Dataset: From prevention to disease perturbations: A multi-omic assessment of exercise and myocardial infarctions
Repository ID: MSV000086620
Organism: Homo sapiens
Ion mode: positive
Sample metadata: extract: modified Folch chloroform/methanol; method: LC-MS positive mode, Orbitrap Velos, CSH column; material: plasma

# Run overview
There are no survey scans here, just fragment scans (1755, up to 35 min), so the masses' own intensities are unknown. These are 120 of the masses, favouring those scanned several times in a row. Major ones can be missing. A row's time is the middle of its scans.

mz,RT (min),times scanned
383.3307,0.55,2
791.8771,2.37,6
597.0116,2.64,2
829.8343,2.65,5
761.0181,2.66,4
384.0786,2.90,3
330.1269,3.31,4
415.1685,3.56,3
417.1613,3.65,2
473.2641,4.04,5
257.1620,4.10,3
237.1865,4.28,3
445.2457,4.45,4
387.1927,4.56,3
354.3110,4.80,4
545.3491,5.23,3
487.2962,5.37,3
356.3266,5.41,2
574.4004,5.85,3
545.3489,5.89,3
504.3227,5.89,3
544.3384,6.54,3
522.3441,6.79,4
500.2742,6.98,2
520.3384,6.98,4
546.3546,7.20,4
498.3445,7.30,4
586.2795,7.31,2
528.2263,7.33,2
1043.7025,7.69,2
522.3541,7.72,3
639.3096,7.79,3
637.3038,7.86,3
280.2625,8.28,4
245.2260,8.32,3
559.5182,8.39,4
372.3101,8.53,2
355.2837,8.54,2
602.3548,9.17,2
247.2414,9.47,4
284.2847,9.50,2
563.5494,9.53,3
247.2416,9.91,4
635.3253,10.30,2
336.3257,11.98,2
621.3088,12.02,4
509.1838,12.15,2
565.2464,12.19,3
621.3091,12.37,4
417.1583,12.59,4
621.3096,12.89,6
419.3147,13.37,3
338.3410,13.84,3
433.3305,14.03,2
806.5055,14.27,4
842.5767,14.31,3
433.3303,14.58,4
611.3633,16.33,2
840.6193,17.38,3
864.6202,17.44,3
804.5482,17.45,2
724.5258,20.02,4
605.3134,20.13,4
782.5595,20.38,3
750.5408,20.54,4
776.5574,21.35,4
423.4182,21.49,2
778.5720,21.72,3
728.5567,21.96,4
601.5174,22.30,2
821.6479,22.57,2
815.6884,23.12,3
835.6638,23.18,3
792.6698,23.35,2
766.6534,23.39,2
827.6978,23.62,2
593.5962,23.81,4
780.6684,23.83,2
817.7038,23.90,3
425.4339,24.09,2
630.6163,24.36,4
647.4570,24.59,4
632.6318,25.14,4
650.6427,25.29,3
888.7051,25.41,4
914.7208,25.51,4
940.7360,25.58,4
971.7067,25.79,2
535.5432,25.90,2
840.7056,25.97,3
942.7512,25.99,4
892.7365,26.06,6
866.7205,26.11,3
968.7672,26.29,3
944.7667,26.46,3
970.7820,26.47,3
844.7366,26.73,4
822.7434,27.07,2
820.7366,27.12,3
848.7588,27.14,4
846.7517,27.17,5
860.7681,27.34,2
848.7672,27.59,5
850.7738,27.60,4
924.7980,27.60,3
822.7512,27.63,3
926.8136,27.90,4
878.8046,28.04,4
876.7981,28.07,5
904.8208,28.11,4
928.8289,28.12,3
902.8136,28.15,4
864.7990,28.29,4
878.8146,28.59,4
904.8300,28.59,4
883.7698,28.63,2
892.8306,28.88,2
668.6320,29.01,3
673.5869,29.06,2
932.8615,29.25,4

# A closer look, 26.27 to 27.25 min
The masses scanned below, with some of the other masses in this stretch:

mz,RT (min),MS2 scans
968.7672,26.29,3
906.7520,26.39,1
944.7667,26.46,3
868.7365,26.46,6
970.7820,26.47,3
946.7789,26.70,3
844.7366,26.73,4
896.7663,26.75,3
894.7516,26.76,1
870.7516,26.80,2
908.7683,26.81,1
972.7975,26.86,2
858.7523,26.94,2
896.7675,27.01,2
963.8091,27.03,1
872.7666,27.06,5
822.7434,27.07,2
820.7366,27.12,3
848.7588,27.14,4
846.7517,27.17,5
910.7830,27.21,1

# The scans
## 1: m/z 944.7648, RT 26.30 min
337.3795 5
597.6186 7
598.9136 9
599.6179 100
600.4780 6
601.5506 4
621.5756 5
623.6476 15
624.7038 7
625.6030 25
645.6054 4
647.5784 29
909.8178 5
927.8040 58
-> Composition C61H102NO6+; not identified further. This scan alone may not settle the call.

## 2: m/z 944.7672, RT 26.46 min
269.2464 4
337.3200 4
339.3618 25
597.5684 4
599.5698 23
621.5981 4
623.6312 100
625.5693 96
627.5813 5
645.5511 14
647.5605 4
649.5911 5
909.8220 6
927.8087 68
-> Best ion formula, uncertain: C61H102NO6+.
Peak formulas, by exact mass: 339.3618 C23H47O+; 621.5981 C44H77O+; 623.6312 C41H83O3+; 625.5693 C46H73+; 647.5605 C41H75O5+; 649.5911 C45H77O2+

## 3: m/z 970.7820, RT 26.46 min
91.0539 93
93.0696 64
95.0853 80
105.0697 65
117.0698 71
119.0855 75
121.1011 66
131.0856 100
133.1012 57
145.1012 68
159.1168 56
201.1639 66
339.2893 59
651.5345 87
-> triacylglycerol; TG 60:11; C63H100O6; [M+NH4]+. Sum composition; the individual chains are not resolved.
Peak formulas, by exact mass: 91.0539 C7H7+; 93.0696 C7H9+; 95.0853 C7H11+; 105.0697 C8H9+; 117.0698 C9H9+; 119.0855 C9H11+; 121.1011 C9H13+; 131.0856 C10H11+; 133.1012 C10H13+; 145.1012 C11H13+; 159.1168 C12H15+; 201.1639 C15H21+; 339.2893 C21H39O3+; 651.5345 C43H71O4+

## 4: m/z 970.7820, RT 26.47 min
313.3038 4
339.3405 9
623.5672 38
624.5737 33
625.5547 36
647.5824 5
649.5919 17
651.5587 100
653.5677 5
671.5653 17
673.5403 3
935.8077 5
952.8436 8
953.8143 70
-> Best ion formula, uncertain: C63H104NO6+. Class: Glycerolipids.
Peak formulas, by exact mass: 625.5547 C42H73O3+; 649.5919 C45H77O2+; 651.5587 C43H73NO3+•; 671.5653 C46H73NO2+•

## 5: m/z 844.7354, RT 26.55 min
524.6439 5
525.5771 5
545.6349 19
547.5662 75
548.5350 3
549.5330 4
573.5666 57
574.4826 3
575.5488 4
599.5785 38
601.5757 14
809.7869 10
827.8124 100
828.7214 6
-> Composition C53H98NO6+; not identified further. This scan alone may not settle the call.

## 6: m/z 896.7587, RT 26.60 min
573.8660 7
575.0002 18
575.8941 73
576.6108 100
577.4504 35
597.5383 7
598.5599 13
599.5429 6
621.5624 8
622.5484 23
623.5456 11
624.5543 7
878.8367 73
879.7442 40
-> Composition C57H100NO6+; not identified further. What was isolated is the M+2 isotope of that ion.

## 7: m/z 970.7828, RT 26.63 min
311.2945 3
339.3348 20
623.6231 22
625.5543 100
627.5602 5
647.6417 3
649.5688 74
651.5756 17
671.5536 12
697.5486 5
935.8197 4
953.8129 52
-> Best ion formula, uncertain: C63H104NO6+.
Peak formulas, by exact mass: 625.5543 C42H73O3+; 649.5688 C48H73+

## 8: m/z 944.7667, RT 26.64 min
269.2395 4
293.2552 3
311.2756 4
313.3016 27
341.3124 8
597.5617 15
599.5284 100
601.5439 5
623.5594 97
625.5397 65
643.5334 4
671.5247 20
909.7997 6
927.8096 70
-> Best ion formula, uncertain: C61H102NO6+.
Peak formulas, by exact mass: 597.5617 C41H73O2+; 599.5284 C39H69NO3+•; 623.5594 C39H75O5+; 625.5397 C38H73O6+; 671.5247 C42H71O6+

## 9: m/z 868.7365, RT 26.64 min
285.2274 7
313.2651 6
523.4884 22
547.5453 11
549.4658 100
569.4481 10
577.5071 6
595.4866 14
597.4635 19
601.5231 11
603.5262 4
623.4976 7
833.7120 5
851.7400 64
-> C55H98NO6+; most likely C55H94O6 as [M+NH4]+. No structure assigned. Class: Glycerolipids.
Peak formulas, by exact mass: 523.4884 C37H63O+; 547.5453 C37H71O2+; 549.4658 C38H61O2+

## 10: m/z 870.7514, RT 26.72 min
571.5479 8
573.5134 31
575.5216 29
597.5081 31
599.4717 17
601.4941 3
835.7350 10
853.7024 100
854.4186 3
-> Best ion formula, uncertain: C55H100NO6+.

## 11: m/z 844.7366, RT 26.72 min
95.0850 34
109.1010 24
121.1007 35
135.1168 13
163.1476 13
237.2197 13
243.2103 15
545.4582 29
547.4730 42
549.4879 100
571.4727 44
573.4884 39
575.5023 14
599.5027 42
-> Lipid: TG 50:4 (C53H94O6, [M+NH4]+). Sum composition; the individual chains are not resolved.
Peak formulas, by exact mass: 95.0850 C7H11+; 109.1010 C8H13+; 121.1007 C9H13+; 135.1168 C10H15+; 163.1476 C12H19+; 243.2103 C18H27+; 547.4730 C35H63O4+; 549.4879 C35H65O4+; 571.4727 C37H63O4+; 573.4884 C37H65O4+; 575.5023 C37H67O4+; 599.5027 C39H67O4+

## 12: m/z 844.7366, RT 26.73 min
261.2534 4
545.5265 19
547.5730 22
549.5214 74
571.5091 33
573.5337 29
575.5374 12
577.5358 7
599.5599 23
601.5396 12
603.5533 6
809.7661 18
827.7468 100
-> Best ion formula, uncertain: C53H98NO6+.

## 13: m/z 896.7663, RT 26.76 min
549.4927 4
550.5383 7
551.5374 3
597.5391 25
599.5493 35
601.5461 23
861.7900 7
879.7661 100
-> Best ion formula, uncertain: C57H102NO6+.
Peak formulas, by exact mass: 879.7661 C57H101NO5+•

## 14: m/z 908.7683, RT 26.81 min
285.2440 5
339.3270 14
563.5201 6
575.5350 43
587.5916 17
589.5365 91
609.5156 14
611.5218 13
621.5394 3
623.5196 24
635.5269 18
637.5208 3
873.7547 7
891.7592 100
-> Best ion formula, uncertain: C58H102NO6+.

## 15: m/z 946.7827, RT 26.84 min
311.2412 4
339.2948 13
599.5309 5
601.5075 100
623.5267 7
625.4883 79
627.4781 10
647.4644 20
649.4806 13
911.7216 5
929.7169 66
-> Best ion formula, uncertain: C61H104NO6+. This scan alone may not settle the call.

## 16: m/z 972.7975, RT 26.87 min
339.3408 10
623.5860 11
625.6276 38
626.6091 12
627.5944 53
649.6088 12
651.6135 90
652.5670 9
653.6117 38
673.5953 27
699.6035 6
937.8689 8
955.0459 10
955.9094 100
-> Best ion formula, uncertain: C63H106NO6+.
Peak formulas, by exact mass: 625.6276 C44H81O+; 626.6091 C39H80NO4+; 627.5944 C42H77NO2+•; 652.5670 C43H74NO3+; 653.6117 C44H79NO2+•

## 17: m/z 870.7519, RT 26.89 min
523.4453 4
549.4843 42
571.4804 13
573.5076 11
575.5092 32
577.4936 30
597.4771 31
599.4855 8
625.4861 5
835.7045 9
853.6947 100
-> Composition C55H100NO6+; not identified further. Much of the strong signal is not assigned to this ion.

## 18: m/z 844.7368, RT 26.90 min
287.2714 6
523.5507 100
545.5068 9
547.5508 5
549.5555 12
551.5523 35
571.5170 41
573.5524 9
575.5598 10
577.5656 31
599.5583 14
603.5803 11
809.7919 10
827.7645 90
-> Best ion formula, uncertain: C53H98NO6+.

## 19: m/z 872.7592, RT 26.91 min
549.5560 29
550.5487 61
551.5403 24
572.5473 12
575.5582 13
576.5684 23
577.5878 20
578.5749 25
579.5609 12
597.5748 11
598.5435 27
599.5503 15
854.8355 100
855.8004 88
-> Best ion formula, uncertain: C55H100NO6+. What was isolated is the M+2 isotope of that ion.

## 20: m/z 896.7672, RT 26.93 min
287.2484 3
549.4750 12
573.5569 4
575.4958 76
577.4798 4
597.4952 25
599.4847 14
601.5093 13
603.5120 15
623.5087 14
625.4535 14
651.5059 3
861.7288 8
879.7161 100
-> Best ion formula, uncertain: C57H102NO6+. Much of the strong signal is not assigned to this ion.

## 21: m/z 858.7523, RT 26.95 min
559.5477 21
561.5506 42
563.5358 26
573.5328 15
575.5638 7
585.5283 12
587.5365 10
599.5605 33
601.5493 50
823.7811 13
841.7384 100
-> Best ion formula, uncertain: C54H100NO6+.

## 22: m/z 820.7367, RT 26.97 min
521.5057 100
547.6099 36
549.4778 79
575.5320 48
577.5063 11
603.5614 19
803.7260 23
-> Best ion formula, uncertain: C51H98NO6+.

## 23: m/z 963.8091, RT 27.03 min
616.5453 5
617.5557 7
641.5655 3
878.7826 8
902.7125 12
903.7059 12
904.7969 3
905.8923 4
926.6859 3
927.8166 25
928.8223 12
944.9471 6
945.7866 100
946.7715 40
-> Best ion formula, uncertain: C61H107N2O6+. This ion alone may not settle the call.

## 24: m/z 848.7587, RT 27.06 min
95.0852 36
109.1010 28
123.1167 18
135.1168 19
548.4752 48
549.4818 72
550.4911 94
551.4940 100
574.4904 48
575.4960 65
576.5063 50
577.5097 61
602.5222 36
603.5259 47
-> Composition C53H100NO6+; not identified further. What was isolated is the M+2 isotope of that ion.

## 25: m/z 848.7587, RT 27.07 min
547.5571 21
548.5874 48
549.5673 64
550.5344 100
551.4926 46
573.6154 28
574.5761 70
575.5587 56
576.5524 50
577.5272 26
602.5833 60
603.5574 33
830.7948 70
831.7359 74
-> Composition C53H100NO6+; not identified further. What was isolated is the M+2 isotope of that ion.

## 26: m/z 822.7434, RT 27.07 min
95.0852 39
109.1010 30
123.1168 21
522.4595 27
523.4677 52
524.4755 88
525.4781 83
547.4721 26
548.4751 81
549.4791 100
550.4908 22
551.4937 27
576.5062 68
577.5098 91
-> Composition C51H98NO6+; not identified further. What was isolated is the M+2 isotope of that ion.

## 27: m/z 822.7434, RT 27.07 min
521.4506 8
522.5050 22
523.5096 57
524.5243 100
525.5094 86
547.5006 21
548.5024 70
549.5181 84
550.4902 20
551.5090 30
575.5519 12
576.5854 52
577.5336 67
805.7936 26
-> Composition C51H98NO6+; not identified further. What was isolated is the M+2 isotope of that ion.

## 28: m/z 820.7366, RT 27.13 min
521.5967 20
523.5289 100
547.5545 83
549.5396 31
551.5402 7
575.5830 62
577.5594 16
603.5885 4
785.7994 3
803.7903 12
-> Composition C51H98NO6+; not identified further. This scan alone may not settle the call.

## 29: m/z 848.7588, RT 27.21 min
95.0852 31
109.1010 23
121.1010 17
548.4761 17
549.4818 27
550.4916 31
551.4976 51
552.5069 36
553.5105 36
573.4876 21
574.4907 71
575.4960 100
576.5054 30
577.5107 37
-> Best ion formula, uncertain: C53H100NO6+. What was isolated is the M+2 isotope of that ion.

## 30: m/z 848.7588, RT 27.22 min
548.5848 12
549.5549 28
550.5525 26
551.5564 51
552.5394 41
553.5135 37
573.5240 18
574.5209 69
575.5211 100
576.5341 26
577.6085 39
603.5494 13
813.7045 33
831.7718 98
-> Composition C53H100NO6+; not identified further. What was isolated is the M+2 isotope of that ion.

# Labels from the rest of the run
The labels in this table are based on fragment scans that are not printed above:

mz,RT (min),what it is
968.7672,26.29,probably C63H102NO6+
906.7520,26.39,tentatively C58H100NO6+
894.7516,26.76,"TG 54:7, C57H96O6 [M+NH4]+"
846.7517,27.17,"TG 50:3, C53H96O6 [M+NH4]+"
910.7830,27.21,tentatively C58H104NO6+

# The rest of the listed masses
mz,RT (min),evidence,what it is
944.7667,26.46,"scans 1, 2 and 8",probably C61H102NO6+
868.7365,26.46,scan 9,probably C55H94O6 [M+NH4]+
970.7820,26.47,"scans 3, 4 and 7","TG 60:11, C63H100O6 [M+NH4]+"
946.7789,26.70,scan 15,tentatively C61H104NO6+
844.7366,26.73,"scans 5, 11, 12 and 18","TG 50:4, C53H94O6 [M+NH4]+"
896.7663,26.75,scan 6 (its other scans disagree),perhaps an isotope peak of C57H100NO6+
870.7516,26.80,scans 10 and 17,tentatively C55H100NO6+
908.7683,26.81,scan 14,tentatively C58H102NO6+
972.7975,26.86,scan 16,tentatively C63H106NO6+
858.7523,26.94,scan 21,tentatively C54H100NO6+
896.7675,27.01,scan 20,tentatively C57H102NO6+ (the spectrum may be mixed)
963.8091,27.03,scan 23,tentatively C61H107N2O6+
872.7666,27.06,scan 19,perhaps an isotope peak of C55H100NO6+
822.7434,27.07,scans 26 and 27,perhaps an isotope peak of C51H98NO6+
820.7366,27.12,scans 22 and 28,tentatively C51H98NO6+
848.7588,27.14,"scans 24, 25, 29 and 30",perhaps an isotope peak of C53H100NO6+